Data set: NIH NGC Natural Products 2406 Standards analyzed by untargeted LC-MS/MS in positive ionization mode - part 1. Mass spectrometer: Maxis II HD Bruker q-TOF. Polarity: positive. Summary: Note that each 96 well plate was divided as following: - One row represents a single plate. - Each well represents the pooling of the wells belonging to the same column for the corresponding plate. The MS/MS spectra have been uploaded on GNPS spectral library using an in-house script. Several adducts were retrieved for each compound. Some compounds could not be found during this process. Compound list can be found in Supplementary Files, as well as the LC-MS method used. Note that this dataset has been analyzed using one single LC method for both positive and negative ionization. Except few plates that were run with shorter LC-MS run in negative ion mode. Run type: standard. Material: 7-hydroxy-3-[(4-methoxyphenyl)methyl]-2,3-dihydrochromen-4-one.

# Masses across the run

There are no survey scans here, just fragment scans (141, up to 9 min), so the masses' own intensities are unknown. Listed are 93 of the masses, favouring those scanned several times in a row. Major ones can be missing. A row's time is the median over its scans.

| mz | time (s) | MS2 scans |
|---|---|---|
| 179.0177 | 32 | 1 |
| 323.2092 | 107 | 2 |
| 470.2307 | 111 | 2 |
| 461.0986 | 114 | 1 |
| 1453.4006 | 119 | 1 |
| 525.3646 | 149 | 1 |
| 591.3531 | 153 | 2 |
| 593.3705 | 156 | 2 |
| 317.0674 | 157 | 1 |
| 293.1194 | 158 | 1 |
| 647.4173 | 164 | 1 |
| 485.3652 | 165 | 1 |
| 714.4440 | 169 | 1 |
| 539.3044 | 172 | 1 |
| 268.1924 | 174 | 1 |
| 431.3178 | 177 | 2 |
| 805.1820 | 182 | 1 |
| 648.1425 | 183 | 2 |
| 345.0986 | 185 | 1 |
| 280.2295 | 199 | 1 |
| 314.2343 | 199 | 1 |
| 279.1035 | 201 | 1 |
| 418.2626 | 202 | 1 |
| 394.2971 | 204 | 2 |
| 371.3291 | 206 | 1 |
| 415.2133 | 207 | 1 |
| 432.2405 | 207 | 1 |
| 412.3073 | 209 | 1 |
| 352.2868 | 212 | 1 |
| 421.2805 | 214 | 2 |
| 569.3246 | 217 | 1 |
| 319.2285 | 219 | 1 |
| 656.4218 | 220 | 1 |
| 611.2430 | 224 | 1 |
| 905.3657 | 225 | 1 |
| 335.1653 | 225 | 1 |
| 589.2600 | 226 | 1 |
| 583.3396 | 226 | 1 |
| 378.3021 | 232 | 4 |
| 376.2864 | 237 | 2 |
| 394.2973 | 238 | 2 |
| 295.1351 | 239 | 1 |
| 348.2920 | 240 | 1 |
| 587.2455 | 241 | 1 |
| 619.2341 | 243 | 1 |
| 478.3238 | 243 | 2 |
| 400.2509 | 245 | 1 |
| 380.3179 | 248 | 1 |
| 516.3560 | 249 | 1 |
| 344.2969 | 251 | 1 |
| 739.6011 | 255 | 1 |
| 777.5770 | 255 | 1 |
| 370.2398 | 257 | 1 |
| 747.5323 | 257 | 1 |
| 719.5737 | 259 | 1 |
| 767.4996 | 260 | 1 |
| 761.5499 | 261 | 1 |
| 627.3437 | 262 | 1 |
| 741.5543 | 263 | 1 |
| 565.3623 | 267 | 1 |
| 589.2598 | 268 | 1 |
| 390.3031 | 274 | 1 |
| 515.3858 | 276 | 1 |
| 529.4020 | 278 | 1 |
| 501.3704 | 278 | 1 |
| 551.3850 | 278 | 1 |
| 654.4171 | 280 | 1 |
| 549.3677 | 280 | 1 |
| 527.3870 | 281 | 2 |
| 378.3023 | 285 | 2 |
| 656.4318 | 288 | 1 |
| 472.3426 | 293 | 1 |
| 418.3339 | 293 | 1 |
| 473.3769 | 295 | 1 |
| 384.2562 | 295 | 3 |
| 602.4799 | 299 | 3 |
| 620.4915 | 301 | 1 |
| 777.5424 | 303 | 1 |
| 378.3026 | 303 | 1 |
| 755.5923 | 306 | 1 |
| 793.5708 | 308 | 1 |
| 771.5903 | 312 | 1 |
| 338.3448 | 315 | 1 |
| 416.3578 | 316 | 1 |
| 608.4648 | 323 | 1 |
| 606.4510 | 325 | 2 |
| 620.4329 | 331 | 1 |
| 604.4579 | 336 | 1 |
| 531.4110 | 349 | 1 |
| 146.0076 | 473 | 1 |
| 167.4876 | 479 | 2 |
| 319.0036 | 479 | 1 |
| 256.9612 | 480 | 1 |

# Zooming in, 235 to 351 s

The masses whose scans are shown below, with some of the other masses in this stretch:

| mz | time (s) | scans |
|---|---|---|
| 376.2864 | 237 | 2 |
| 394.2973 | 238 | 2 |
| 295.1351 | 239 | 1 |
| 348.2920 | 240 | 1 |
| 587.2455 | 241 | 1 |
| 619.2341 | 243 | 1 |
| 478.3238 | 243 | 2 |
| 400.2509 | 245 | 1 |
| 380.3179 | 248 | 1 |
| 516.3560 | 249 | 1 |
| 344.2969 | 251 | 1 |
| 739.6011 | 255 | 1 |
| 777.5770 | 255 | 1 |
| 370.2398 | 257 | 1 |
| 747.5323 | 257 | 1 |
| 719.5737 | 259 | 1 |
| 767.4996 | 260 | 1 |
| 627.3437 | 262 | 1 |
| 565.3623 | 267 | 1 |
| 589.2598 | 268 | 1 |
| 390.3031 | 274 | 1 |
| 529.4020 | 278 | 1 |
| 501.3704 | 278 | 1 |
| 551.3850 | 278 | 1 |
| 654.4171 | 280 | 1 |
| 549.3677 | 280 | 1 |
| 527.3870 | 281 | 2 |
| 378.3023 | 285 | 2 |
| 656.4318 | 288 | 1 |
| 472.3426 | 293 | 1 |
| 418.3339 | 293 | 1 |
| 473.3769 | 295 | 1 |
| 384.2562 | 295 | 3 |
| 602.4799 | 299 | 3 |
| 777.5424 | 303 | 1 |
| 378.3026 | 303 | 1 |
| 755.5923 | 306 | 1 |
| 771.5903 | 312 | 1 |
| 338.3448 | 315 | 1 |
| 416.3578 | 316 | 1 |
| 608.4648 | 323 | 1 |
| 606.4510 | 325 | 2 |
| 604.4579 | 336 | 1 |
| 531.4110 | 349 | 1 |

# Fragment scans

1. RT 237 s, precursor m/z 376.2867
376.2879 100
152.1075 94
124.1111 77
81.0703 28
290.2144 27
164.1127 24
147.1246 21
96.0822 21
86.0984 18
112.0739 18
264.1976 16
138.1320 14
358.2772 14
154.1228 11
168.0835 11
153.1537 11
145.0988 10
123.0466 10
Tentative composition C23H38NO3+.
Fragment ions:
- 376.2879 C23H38NO3+ (precursor)
- 358.2772 C23H36NO2+ (H2O lost)
- 290.2144 C18H28NO2+ (C5H10O lost)
- 264.1976 C16H26NO2+
- 154.1228 C9H16NO+
- 152.1075 C9H14NO+
- 124.1111 C8H14N+
- 112.0739 C6H10NO+
- 96.0822 C6H10N+
- 81.0703 C6H9+

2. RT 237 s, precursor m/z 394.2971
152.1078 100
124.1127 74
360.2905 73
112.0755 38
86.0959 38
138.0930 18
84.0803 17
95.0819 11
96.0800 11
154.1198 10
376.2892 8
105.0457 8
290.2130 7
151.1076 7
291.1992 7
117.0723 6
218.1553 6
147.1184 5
Tentative composition C23H40NO4+.
Fragment ions:
- 376.2892 C23H38NO3+ (H2O lost)
- 290.2130 C18H28NO2+
- 218.1553 C14H20NO+
- 152.1078 C9H14NO+
- 147.1184 C11H15+
- 138.0930 C8H12NO+
- 124.1127 C8H14N+
- 112.0755 C6H10NO+
- 96.0800 C6H10N+
- 86.0959 C5H12N+
- 84.0803 C5H10N+

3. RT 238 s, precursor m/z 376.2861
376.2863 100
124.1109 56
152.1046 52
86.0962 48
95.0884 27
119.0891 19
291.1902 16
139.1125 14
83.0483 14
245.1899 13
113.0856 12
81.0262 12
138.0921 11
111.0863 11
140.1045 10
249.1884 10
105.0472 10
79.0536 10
Tentative composition C23H38NO3+.

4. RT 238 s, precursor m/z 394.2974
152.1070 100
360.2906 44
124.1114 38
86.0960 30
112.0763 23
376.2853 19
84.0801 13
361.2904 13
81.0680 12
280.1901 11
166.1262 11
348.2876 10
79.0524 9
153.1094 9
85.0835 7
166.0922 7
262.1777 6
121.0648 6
Tentative composition C23H40NO4+.
Fragment ions:
- 376.2853 C23H38NO3+ (H2O lost)
- 348.2876 C22H38NO2+ (CH2O2 lost)
- 280.1901 C16H26NO3+
- 262.1777 C16H24NO2+
- 152.1070 C9H14NO+
- 124.1114 C8H14N+
- 121.0648 C8H9O+
- 112.0763 C6H10NO+
- 86.0960 C5H12N+
- 84.0801 C5H10N+
- 81.0680 C6H9+
- 79.0524 C6H7+

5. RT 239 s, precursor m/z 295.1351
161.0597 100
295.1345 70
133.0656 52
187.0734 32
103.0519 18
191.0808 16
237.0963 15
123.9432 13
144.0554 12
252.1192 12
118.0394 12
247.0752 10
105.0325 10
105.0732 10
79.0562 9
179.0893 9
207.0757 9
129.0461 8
[M+H]+ of C19H18O3; best candidate, uncertain: 1,5-bis(4-methoxyphenyl)penta-1,4-dien-3-one, COc1ccc(C=CC(=O)C=Cc2ccc(OC)cc2)cc1. Likely class: Cinnamic acids and derivatives.
Fragment ions:
- 295.1345 C19H19O3+ (precursor)
- 247.0752 C17H11O2+
- 187.0734 C12H11O2+
- 161.0597 C10H9O2+
- 133.0656 C9H9O+
- 105.0325 C7H5O+
Ranked candidates for C19H18O3 [M+H]+:
- 1,5-bis(4-methoxyphenyl)penta-1,4-dien-3-one, COc1ccc(C=CC(=O)C=Cc2ccc(OC)cc2)cc1 52%
- 1,5-bis(3-methoxyphenyl)penta-1,4-dien-3-one, COc1cccc(C=CC(=O)C=Cc2cccc(OC)c2)c1 8%
- 1,5-bis(2-methoxyphenyl)penta-1,4-dien-3-one, COc1ccccc1C=CC(=O)C=Cc1ccccc1OC 5%
- other 35%

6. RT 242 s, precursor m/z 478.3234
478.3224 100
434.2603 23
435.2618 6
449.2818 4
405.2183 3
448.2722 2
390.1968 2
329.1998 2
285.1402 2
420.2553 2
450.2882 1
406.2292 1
[M+H]+ of C33H39N3; best candidate, uncertain: CCN=C1C=CC(=C(c2ccc(N(CC)CC)cc2)c2ccc(N(CC)CC)cc2)c2ccccc21. Likely class: Benzene and substituted derivatives.
Fragment ions:
- 478.3224 C33H40N3+ (precursor)
- 450.2882 C31H36N3+ (C2H4 lost)
- 448.2722 C31H34N3+ (C2H6 lost)
- 434.2603 C30H32N3+ (C3H8 lost)
- 406.2292 C28H28N3+ (C5H12 lost)
- 329.1998 C23H25N2+
- 285.1402 C20H17N2+
Ranked candidates:
- CCN=C1C=CC(=C(c2ccc(N(CC)CC)cc2)c2ccc(N(CC)CC)cc2)c2ccccc21 as [M+H]+ 53%
- cascade blue, CCNc1cc(C(=C2C=CC(=[N+](CC)CC)C=C2)c2ccc(N(CC)CC)cc2)cc2ccccc12 as [M]+ 8%
- CCN=C1C=C(c2ccc(N(CC)CC)cc2)C(=Cc2ccc(N(CC)CC)cc2)c2ccccc21 as [M+H]+ 6%
- other 33%

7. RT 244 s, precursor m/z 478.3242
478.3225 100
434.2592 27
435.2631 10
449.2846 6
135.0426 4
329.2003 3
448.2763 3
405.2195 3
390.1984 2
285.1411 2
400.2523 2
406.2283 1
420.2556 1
[M+H]+ of C33H39N3; best candidate, uncertain: CCN=C1C=CC(=C(c2ccc(N(CC)CC)cc2)c2ccc(N(CC)CC)cc2)c2ccccc21.
Fragment ions:
- 478.3225 C33H40N3+ (precursor)
- 448.2763 C31H34N3+ (C2H6 lost)
- 434.2592 C30H32N3+ (C3H8 lost)
- 406.2283 C28H28N3+ (C5H12 lost)
- 329.2003 C23H25N2+
- 285.1411 C20H17N2+
Ranked candidates:
- CCN=C1C=CC(=C(c2ccc(N(CC)CC)cc2)c2ccc(N(CC)CC)cc2)c2ccccc21 as [M+H]+ 52%
- cascade blue, CCNc1cc(C(=C2C=CC(=[N+](CC)CC)C=C2)c2ccc(N(CC)CC)cc2)cc2ccccc12 as [M]+ 8%
- CCN=C1C=C(c2ccc(N(CC)CC)cc2)C(=Cc2ccc(N(CC)CC)cc2)c2ccccc21 as [M+H]+ 6%
- other 34%

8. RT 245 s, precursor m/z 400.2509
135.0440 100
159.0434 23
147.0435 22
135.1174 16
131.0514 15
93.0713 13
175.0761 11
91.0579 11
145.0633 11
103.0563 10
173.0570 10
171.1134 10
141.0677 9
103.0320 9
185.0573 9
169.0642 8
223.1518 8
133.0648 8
Tentative composition C24H34NO4+.
Fragment ions:
- 175.0761 C11H11O2+
- 169.0642 C12H9O+
- 159.0434 C10H7O2+
- 147.0435 C9H7O2+
- 145.0633 C10H9O+
- 135.1174 C10H15+
- 135.0440 C8H7O2+
- 133.0648 C9H9O+
- 93.0713 C7H9+

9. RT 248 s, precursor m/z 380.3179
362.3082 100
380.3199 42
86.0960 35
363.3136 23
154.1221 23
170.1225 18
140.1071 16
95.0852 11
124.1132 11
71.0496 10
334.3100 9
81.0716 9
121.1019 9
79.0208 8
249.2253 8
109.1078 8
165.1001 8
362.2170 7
Composition C23H42NO3+; not identified further.
Fragment ions:
- 380.3199 C23H42NO3+ (precursor)
- 362.3082 C23H40NO2+ (H2O lost)
- 334.3100 C22H40NO+ (CH2O2 lost)
- 154.1221 C9H16NO+
- 140.1071 C8H14NO+
- 124.1132 C8H14N+
- 121.1019 C9H13+
- 95.0852 C7H11+
- 86.0960 C5H12N+
- 81.0716 C6H9+
- 71.0496 C4H7O+

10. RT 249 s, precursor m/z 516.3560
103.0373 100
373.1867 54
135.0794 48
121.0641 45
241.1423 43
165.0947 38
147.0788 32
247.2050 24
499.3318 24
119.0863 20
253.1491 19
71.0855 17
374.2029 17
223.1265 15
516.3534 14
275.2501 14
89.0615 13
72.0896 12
[M+NH4]+ of C27H46O8; a weak lead is CCCCCCCCCc1ccc(OCCOCCOCCOCCOCCOCC(=O)O)cc1 or something close to it. A better scan would help confirm this.
Fragment ions:
- 516.3534 C27H50NO8+ (precursor)
- 499.3318 C27H47O8+ (NH3 lost)
- 373.1867 C18H29O8+
- 247.2050 C17H27O+
- 241.1423 C13H21O4+
- 147.0788 C10H11O+
- 135.0794 C9H11O+
- 121.0641 C8H9O+
- 119.0863 C9H11+
- 103.0373 C4H7O3+
- 71.0855 C5H11+
Ranked candidates for C27H46O8 [M+NH4]+:
- CCCCCCCCCc1ccc(OCCOCCOCCOCCOCCOCC(=O)O)cc1 34%
- CCC(C)CCC(CC)c1ccc(OCCOCCOCCOCCOCCOCC(=O)O)cc1 7%
- other 59%

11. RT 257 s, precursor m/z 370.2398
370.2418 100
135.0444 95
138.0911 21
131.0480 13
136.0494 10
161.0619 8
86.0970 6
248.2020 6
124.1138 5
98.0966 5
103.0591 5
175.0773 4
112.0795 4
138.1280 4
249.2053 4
[M+H]+ of C23H31NO3; best candidate, uncertain: O=C(C=CCCCCCCC=Cc1ccc2c(c1)OCO2)N1CCCCC1. Likely class: Benzodioxoles.
Fragment ions:
- 370.2418 C23H32NO3+ (precursor)
- 248.2020 C16H26NO+
- 175.0773 C11H11O2+
- 138.1280 C9H16N+
- 138.0911 C8H12NO+
- 135.0444 C8H7O2+
- 131.0480 C9H7O+
- 124.1138 C8H14N+
- 98.0966 C6H12N+
- 86.0970 C5H12N+
Ranked candidates for C23H31NO3 [M+H]+:
- O=C(C=CCCCCCCC=Cc1ccc2c(c1)OCO2)N1CCCCC1 55%
- other 45%

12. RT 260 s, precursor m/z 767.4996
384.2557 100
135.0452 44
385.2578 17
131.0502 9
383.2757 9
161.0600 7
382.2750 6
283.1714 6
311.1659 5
Composition C48H67N2O6+; not identified further. Likely class: Benzodioxoles.
Fragment ions:
- 384.2557 C24H34NO3+
- 382.2750 C25H36NO2+
- 311.1659 C20H23O3+
- 283.1714 C19H23O2+
- 161.0600 C10H9O2+
- 135.0452 C8H7O2+
- 131.0502 C9H7O+

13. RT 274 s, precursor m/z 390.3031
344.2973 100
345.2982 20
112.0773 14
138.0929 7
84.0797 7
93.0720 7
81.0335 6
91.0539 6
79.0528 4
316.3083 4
Tentative composition C24H40NO3+.
Fragment ions:
- 344.2973 C23H38NO+ (CH2O2 lost)
- 138.0929 C8H12NO+
- 112.0773 C6H10NO+
- 91.0539 C7H7+
- 84.0797 C5H10N+
- 81.0335 C5H5O+
- 79.0528 C6H7+

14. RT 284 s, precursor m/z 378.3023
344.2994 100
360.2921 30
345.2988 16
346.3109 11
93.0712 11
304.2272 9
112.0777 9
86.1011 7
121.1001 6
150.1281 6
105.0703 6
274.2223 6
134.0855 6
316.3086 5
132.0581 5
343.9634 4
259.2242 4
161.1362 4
Tentative composition C23H40NO3+. Some main peaks are unassigned, so the spectrum may be mixed.

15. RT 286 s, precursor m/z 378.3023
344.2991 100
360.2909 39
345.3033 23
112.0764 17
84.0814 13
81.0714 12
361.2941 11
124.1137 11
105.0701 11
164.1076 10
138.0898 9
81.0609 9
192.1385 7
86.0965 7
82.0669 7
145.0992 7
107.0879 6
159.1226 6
Tentative composition C23H40NO3+.

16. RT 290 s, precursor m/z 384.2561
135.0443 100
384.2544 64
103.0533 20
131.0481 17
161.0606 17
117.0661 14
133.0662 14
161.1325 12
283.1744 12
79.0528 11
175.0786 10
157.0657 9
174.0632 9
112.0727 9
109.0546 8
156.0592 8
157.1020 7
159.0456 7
Composition C24H34NO3+; not identified further. Likely class: Benzodioxoles.
Fragment ions:
- 384.2544 C24H34NO3+ (precursor)
- 161.1325 C12H17+
- 161.0606 C10H9O2+
- 159.0456 C10H7O2+
- 157.1020 C12H13+
- 157.0657 C11H9O+
- 135.0443 C8H7O2+
- 133.0662 C9H9O+
- 131.0481 C9H7O+
- 103.0533 C8H7+
- 79.0528 C6H7+

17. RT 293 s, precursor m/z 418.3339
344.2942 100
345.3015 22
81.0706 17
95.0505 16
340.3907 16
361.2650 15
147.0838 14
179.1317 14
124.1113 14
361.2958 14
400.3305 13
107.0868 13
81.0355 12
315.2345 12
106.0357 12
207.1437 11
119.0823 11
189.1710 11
Tentative composition C26H44NO3+.
Fragment ions:
- 344.2942 C23H38NO+ (C3H6O2 lost)
- 315.2345 C21H31O2+
- 124.1113 C8H14N+
- 107.0868 C8H11+
- 95.0505 C6H7O+
- 81.0706 C6H9+

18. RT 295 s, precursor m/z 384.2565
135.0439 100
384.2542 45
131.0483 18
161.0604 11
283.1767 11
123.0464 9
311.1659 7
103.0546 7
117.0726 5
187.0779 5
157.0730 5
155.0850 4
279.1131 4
Composition C24H34NO3+; not identified further. Likely class: Benzodioxoles.
Fragment ions:
- 384.2542 C24H34NO3+ (precursor)
- 311.1659 C20H23O3+ (C4H11N lost)
- 161.0604 C10H9O2+
- 155.0850 C12H11+
- 135.0439 C8H7O2+
- 131.0483 C9H7O+
- 103.0546 C8H7+

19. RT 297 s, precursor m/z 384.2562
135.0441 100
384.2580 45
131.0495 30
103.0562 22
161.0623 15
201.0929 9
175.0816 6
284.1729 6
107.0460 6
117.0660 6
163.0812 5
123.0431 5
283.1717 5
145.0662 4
Composition C24H34NO3+; not identified further. Likely class: Benzodioxoles.
Fragment ions:
- 384.2580 C24H34NO3+ (precursor)
- 283.1717 C19H23O2+
- 201.0929 C13H13O2+
- 145.0662 C10H9O+
- 135.0441 C8H7O2+
- 131.0495 C9H7O+
- 123.0431 C7H7O2+

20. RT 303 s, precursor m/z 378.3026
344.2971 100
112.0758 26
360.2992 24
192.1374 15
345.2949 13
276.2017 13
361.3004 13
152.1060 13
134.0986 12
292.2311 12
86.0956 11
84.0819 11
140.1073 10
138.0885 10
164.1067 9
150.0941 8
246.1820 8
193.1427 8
Tentative composition C23H40NO3+.

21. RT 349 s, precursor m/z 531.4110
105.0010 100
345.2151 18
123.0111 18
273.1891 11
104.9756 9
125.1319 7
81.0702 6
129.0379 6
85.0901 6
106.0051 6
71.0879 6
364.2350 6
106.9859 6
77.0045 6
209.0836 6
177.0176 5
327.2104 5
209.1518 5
Likely formula C30H58O5S ([M+H]+, ion C30H59O5S+).
Fragment ions:
- 273.1891 C15H29O2S+
- 209.1518 C13H21O2+
- 209.0836 C8H17O4S+
- 129.0379 C6H9OS+
- 125.1319 C9H17+
- 123.0111 C3H7O3S+
- 105.0010 C3H5O2S+
- 81.0702 C6H9+
- 77.0045 C2H5OS+
Ranked candidates for C30H58O5S [M+H]+:
- Didodecyl 3,3'-sulphinylbispropionate, CCCCCCCCCCCCOC(=O)CC[S+]([O-])CCC(=O)OCCCCCCCCCCCC 14%
- CCCCCCCCCCCCOC(=O)CCSCC(O)C(=O)OCCCCCCCCCCCC 11%
- CCCCCCCCCCCCOC(=O)CCSCCC(=O)OCCCCCCCCCCCCO (in silico) 6%
- CCCCCCCCCCCCOC(=O)CCSCCC(OCCCCCCCCCCCC)=[O+][O-] 4%
- CCCCCCCCCCCCOC(=O)CCSCCC(=O)OCCCCCCC(O)CCCCC 4%
- other 61%

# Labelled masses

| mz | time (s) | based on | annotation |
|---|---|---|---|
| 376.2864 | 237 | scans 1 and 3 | tentatively C23H38NO3+ |
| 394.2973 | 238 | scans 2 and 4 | tentatively C23H40NO4+ |
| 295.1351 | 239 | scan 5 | tentatively 1,5-bis(4-methoxyphenyl)penta-1,4-dien-3-one, C19H18O3 [M+H]+ |
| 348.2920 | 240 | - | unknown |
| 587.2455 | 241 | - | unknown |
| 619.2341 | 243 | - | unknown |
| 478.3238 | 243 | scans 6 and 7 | tentatively CCN=C1C=CC(=C(c2ccc(N(CC)CC)cc2)c2ccc(N(CC)CC)cc2)c2ccccc21, C33H39N3 [M+H]+, usually a lab contaminant |
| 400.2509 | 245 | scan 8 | tentatively C24H34NO4+ |
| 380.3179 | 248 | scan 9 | C23H42NO3+ |
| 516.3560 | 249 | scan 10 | tentatively CCCCCCCCCc1ccc(OCCOCCOCCOCCOCCOCC(=O)O)cc1 or an isomer, C27H46O8 [M+NH4]+, usually a lab contaminant |
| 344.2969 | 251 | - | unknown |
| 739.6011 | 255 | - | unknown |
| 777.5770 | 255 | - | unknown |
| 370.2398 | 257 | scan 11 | tentatively O=C(C=CCCCCCCC=Cc1ccc2c(c1)OCO2)N1CCCCC1, C23H31NO3 [M+H]+ |
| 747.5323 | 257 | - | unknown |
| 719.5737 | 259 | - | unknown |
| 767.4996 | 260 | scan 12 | C48H67N2O6+ |
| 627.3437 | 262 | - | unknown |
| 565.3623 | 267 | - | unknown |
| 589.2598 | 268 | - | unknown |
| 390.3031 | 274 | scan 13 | tentatively C24H40NO3+ |
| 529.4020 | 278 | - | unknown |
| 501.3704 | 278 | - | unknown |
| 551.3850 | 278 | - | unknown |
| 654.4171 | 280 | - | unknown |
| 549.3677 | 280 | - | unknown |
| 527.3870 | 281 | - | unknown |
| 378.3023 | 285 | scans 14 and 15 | tentatively C23H40NO3+ (the spectrum may be mixed) |
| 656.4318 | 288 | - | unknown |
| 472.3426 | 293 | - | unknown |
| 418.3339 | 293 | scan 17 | tentatively C26H44NO3+ |
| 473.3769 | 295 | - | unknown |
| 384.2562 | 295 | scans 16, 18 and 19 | C24H34NO3+ |
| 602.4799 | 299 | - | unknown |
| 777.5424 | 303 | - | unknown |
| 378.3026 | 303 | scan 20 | tentatively C23H40NO3+ |
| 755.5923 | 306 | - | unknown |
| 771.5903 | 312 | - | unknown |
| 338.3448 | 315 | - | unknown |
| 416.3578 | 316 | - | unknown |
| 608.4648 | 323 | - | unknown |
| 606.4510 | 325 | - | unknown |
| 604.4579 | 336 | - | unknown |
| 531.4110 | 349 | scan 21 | probably C30H58O5S [M+H]+ |